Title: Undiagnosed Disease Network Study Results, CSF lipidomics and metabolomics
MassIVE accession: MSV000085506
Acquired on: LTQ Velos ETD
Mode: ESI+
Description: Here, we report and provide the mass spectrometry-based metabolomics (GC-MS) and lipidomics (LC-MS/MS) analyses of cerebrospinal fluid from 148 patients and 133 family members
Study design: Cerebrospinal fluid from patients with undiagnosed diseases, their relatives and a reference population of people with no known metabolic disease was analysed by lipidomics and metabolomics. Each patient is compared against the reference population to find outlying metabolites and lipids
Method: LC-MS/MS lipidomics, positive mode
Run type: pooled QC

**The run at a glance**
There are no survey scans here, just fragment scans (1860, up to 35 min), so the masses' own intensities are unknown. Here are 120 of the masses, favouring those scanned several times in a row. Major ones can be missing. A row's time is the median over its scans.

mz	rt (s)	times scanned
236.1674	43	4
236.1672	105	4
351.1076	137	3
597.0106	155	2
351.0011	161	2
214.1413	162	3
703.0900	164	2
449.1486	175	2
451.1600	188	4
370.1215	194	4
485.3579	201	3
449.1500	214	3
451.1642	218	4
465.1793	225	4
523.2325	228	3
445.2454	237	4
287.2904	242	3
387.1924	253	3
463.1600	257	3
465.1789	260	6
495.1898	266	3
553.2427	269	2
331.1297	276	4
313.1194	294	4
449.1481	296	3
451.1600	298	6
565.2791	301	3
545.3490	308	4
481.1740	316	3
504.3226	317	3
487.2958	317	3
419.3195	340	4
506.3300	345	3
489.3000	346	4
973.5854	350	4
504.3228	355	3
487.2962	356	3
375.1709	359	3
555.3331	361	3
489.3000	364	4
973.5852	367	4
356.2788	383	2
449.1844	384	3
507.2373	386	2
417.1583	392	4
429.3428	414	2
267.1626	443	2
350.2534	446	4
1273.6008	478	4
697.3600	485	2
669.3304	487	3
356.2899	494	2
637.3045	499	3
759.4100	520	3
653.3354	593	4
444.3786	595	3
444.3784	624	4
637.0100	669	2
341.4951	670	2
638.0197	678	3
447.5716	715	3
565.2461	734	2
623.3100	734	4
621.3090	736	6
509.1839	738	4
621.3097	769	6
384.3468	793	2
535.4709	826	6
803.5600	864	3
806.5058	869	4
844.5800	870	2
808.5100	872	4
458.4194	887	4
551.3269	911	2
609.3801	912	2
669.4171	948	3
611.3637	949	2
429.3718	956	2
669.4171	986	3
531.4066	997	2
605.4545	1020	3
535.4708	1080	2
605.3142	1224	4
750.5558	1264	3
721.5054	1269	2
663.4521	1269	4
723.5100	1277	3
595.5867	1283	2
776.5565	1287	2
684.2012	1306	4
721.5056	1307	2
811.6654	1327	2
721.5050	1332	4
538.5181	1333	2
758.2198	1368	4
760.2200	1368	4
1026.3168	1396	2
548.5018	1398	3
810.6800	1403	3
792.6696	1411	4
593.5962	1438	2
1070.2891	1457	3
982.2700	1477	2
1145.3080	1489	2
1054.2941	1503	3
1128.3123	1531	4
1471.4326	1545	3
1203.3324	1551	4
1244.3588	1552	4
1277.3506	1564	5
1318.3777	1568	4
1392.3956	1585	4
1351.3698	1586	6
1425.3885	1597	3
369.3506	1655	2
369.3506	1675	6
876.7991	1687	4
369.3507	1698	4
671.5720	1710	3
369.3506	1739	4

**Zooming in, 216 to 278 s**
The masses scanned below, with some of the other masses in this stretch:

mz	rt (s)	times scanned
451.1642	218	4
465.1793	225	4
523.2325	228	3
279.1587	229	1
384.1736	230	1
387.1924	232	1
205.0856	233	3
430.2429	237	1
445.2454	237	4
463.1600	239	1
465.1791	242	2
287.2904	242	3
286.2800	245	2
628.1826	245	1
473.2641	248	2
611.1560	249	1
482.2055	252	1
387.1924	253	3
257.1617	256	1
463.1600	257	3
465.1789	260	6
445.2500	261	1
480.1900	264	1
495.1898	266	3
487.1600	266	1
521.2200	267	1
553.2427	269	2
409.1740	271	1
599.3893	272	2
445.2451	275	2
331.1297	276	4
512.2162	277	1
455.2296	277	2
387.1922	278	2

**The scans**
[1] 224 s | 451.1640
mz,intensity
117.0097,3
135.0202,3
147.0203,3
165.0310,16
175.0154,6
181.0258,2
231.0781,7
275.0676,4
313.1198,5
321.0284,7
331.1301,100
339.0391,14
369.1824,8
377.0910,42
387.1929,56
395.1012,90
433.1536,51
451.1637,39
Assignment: Ranked ion formulas (unconfirmed): C19H33O8P2+ 0.55. Top candidate: [M+H]+ of C19H32O8P2. If C19H33O8P2+: assigned ions: 433.1536 C19H31O7P2+, 395.1012 C15H25O8P2+, 377.0910 C15H23O7P2+, 369.1824 C19H30O5P+, 339.0391 C11H17O8P2+, 321.0284 C11H15O7P2+, 313.1198 C15H22O5P+, 231.0781 C10H16O4P+, 175.0154 C6H8O4P+, 165.0310 C5H10O4P+. Neutral losses: H2O to 433.1536, C4H8 to 395.1012.

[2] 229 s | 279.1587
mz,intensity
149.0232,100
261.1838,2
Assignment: Likely formula C16H22O4 ([M+H]+, ion C16H23O4+). (p = 0.78). Class: Benzene and substituted derivatives.
Possible structures for C16H22O4 [M+H]+ (probability): Dibutyl phthalate, CCCCOC(=O)c1ccccc1C(=O)OCCCC (0.35) | Diisobutyl phthalate, CC(C)COC(=O)c1ccccc1C(=O)OCC(C)C (0.06) | Octyl hydrogen phthalate, CCCCCCCCOC(=O)c1ccccc1C(=O)O (0.05) | none of these (0.54)
Annotated peaks: 149.0232 C8H5O3+ loss of C8H18O

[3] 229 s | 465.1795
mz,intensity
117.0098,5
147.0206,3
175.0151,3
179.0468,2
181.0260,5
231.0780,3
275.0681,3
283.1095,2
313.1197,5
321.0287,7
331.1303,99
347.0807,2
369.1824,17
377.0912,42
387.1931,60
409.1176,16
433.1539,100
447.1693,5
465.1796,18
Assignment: Neutral losses: CH4O to 433.1539, C4H8 to 409.1176.

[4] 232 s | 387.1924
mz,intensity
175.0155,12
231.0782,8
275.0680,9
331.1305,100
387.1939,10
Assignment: Ranked ion formulas (unconfirmed): C19H32O6P+ 0.41. Neutral losses: C4H8 to 331.1305.

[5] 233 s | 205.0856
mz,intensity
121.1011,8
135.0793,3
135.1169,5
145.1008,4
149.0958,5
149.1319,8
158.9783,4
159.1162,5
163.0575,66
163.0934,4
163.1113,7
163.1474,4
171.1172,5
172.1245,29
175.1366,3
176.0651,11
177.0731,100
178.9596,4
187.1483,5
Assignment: Tentative composition C12H13O3+. This scan alone may not settle the call.

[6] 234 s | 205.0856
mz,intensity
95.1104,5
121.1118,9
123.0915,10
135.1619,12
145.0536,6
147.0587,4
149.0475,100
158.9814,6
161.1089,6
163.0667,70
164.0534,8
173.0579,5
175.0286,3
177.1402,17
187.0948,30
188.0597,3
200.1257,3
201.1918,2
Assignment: Tentative composition C12H13O3+. This scan alone may not settle the call. Much of the strong signal is not assigned to this ion.

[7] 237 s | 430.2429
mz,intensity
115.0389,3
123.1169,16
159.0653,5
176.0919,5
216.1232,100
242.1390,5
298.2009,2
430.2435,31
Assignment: [M+H]+ of C21H35NO8, probably COC(=O)CCC(=O)OCCN1C(C)(C)CC(OC(=O)CCC(=O)OC)CC1(C)C. (p = 0.76). Class: Carboxylic acids and derivatives.
Possible structures for C21H35NO8 [M+H]+ (probability): COC(=O)CCC(=O)OCCN1C(C)(C)CC(OC(=O)CCC(=O)OC)CC1(C)C (0.76) | none of these (0.24)
Annotated peaks: 430.2435 precursor | 242.1390 C12H20NO4+ loss of C9H16O4 | 216.1232 C10H18NO4+ | 176.0919 C7H14NO4+ | 159.0653 C7H11O4+ (*CCOC(=O)CCC(=O)OC) | 123.1169 C9H15+

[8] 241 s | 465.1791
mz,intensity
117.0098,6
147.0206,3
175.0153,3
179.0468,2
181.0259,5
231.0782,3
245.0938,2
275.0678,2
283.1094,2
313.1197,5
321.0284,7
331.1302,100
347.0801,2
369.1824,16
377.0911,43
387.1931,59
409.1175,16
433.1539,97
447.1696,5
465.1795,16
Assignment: Ranked ion formulas (unconfirmed): C20H35O8P2+ 0.82. Top candidate: [M+H]+ of C20H34O8P2. If C20H35O8P2+: fragment formulas: 447.1696 C20H33O7P2+, 433.1539 C19H31O7P2+, 409.1175 C16H27O8P2+, 377.0911 C15H23O7P2+, 369.1824 C19H30O5P+, 321.0284 C11H15O7P2+, 313.1197 C15H22O5P+, 181.0259 C5H10O5P+. Neutral losses: CH4O to 433.1539, C4H8 to 409.1175.

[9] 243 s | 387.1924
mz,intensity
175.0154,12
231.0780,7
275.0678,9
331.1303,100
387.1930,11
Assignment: Ranked ion formulas (unconfirmed): C19H32O6P+ 0.41. Neutral losses: C4H8 to 331.1303.

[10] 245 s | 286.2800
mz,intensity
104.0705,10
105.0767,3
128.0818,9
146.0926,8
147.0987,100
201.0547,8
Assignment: Unassigned.

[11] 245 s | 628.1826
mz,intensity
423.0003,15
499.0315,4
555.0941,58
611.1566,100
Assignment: Ranked ion formulas (unconfirmed): C22H34N3O18+ 0.37; C25H35NNaO16+ 0.35; C20H39NO19P+ 0.10. Neutral losses: NH3 to 611.1566.

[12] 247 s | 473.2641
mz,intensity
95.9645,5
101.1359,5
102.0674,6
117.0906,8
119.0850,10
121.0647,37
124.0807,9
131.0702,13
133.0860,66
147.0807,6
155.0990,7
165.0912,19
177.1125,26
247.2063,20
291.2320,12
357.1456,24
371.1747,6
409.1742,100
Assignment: Fragments with one fitting formula: 165.0912 C10H13O2+, 133.0860 C6H13O3+, 131.0702 C6H11O3+, 121.0647 C8H9O+, 119.0850 C9H11+, 117.0906 C6H13O2+.

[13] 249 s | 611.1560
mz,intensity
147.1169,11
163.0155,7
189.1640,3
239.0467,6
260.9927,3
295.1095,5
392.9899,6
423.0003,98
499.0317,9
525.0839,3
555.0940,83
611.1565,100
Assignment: Ranked ion formulas (unconfirmed): C25H32NaO16+ 0.69. Top candidate: [M+Na]+ of C25H32O16. If C25H32NaO16+: peaks explained: 555.0940 C21H24NaO16+, 499.0317 C17H16NaO16+, 423.0003 C11H12NaO16+, 392.9899 C10H10NaO15+, 147.1169 C11H15+. Neutral losses: C4H8 to 555.0940.

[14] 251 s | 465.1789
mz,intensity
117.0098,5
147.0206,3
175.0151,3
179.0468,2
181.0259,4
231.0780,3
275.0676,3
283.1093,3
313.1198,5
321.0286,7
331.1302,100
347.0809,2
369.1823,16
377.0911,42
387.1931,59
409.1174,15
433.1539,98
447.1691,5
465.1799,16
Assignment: Ranked ion formulas (unconfirmed): C20H35O8P2+ 0.83. Top candidate: [M+H]+ of C20H34O8P2. If C20H35O8P2+: peaks explained: 447.1691 C20H33O7P2+, 433.1539 C19H31O7P2+, 409.1174 C16H27O8P2+, 377.0911 C15H23O7P2+, 369.1823 C19H30O5P+, 321.0286 C11H15O7P2+, 313.1198 C15H22O5P+, 181.0259 C5H10O5P+. Neutral losses: CH4O to 433.1539, C4H8 to 409.1174.

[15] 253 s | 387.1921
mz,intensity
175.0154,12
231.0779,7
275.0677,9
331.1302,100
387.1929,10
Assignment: Ranked ion formulas (unconfirmed): C19H32O6P+ 0.61; C24H28NaO3+ 0.10. If C19H32O6P+: assigned product ions: 331.1302 C15H24O6P+, 275.0677 C11H16O6P+, 231.0779 C10H16O4P+, 175.0154 C6H8O4P+. Neutral losses: C4H8 to 331.1302.

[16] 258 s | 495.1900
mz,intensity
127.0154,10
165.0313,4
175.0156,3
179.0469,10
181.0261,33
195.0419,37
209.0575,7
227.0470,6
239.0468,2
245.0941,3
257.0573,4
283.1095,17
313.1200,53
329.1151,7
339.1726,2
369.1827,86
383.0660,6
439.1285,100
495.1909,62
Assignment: Ranked ion formulas (unconfirmed): C21H37O9P2+ 0.80. Top candidate: [M+H]+ of C21H36O9P2. If C21H37O9P2+: assigned ions: 439.1285 C17H29O9P2+, 383.0660 C13H21O9P2+, 369.1827 C19H30O5P+, 329.1151 C15H22O6P+, 313.1200 C15H22O5P+, 283.1095 C14H20O4P+, 227.0470 C10H12O4P+, 209.0575 C7H14O5P+, 195.0419 C6H12O5P+, 181.0261 C5H10O5P+, 179.0469 C6H12O4P+, 127.0154 C2H8O4P+. Neutral losses: C4H8 to 439.1285.

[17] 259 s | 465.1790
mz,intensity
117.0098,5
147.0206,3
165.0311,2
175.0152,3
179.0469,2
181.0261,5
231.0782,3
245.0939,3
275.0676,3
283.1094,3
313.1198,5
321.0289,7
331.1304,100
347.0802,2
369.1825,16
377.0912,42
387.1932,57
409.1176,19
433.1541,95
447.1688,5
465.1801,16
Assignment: Ranked ion formulas (unconfirmed): C20H35O8P2+ 0.82. Top candidate: [M+H]+ of C20H34O8P2. If C20H35O8P2+: assigned product ions: 447.1688 C20H33O7P2+, 433.1541 C19H31O7P2+, 409.1176 C16H27O8P2+, 377.0912 C15H23O7P2+, 369.1825 C19H30O5P+, 321.0289 C11H15O7P2+, 313.1198 C15H22O5P+, 181.0261 C5H10O5P+. Neutral losses: CH4O to 433.1541, C4H8 to 409.1176.

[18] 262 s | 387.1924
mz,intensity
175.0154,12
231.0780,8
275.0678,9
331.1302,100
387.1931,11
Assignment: Ranked ion formulas (unconfirmed): C19H32O6P+ 0.54. If C19H32O6P+: assigned ions: 331.1302 C15H24O6P+, 275.0678 C11H16O6P+, 231.0780 C10H16O4P+, 175.0154 C6H8O4P+. Neutral losses: C4H8 to 331.1302.

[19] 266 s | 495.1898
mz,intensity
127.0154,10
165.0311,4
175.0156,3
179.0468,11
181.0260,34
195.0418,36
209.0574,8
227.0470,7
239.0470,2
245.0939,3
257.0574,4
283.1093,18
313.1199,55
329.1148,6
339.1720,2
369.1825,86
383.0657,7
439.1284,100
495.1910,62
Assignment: Ranked ion formulas (unconfirmed): C21H37O9P2+ 0.85. Top candidate: [M+H]+ of C21H36O9P2. If C21H37O9P2+: assigned product ions: 439.1284 C17H29O9P2+, 383.0657 C13H21O9P2+, 369.1825 C19H30O5P+, 329.1148 C15H22O6P+, 313.1199 C15H22O5P+, 283.1093 C14H20O4P+, 227.0470 C10H12O4P+, 209.0574 C7H14O5P+, 195.0418 C6H12O5P+, 181.0260 C5H10O5P+, 179.0468 C6H12O4P+, 165.0311 C5H10O4P+, 127.0154 C2H8O4P+. Neutral losses: C4H8 to 439.1284.

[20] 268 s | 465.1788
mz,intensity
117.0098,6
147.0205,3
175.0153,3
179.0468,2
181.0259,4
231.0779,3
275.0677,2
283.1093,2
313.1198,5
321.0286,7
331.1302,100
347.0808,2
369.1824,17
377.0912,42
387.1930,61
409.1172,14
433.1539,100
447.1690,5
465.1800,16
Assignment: Ranked ion formulas (unconfirmed): C20H35O8P2+ 0.83. Top candidate: [M+H]+ of C20H34O8P2. If C20H35O8P2+: fragments: 447.1690 C20H33O7P2+, 433.1539 C19H31O7P2+, 409.1172 C16H27O8P2+, 377.0912 C15H23O7P2+, 369.1824 C19H30O5P+, 321.0286 C11H15O7P2+, 313.1198 C15H22O5P+, 181.0259 C5H10O5P+. Neutral losses: CH4O to 433.1539, C4H8 to 409.1172.

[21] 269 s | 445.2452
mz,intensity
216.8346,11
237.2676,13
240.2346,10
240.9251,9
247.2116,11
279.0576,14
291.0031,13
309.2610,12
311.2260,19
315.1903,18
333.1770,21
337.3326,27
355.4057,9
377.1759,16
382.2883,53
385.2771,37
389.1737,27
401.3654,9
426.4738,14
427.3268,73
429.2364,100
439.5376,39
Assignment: Tentative composition C24H29N8O+. This ion alone may not settle the call. Much of the strong signal is not assigned to this ion.

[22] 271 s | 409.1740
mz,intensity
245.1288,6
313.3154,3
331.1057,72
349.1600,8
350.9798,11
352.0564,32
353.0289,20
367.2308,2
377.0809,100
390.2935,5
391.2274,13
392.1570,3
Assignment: Tentative composition C22H22N6NaO+. This ion alone may not settle the call.

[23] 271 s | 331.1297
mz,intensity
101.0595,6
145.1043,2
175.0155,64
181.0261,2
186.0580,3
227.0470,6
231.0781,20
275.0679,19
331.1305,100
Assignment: Tentative composition C15H24O6P+. (p = 0.50).
Possible structures for C15H23O6P [M+H]+ (probability): CCCCOP(=O)(OCC1(CO)COC1)Oc1ccccc1 (in silico) (0.15) | none of these (0.85)
Annotated peaks: 331.1305 precursor | 275.0679 C11H16O6P+ loss of C4H8 | 231.0781 C10H16O4P+ loss of C5H8O2 | 227.0470 C10H12O4P+ loss of C5H12O2 | 175.0155 C6H8O4P+ loss of C9H16O2 | 101.0595 C5H9O2+

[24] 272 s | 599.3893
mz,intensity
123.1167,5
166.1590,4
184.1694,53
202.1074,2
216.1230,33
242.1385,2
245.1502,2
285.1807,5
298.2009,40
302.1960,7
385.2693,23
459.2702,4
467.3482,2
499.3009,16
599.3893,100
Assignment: Ranked ion formulas (unconfirmed): C31H55N2O9+ 0.31. Fragments with one fitting formula: 166.1590 C11H20N+, 123.1167 C9H15+.

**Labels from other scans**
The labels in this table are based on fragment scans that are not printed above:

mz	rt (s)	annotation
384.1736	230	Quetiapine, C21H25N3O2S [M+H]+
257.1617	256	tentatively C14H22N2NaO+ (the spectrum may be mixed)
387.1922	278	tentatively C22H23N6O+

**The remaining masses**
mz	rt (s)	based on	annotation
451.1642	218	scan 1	unassigned
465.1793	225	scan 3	unassigned
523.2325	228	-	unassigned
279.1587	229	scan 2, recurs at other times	probably C16H22O4 [M+H]+ (perhaps background, or a peak's tail)
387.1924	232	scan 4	unassigned
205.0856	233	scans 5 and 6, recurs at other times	tentatively C12H13O3+ (perhaps background, or a peak's tail)
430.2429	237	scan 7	likely COC(=O)CCC(=O)OCCN1C(C)(C)CC(OC(=O)CCC(=O)OC)CC1(C)C, C21H35NO8 [M+H]+, usually a lab contaminant
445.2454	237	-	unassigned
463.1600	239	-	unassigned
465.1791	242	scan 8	unassigned
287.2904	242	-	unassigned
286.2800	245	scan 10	unassigned
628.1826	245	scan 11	unassigned
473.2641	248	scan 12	unassigned
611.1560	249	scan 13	unassigned
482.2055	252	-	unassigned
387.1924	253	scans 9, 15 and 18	unassigned
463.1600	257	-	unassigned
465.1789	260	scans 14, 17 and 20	unassigned
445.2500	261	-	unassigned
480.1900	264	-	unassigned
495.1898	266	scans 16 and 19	unassigned
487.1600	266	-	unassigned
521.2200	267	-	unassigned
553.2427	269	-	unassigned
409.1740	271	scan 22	tentatively C22H22N6NaO+
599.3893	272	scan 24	unassigned
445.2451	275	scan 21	tentatively C24H29N8O+ (the spectrum may be mixed)
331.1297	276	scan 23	tentatively C15H24O6P+
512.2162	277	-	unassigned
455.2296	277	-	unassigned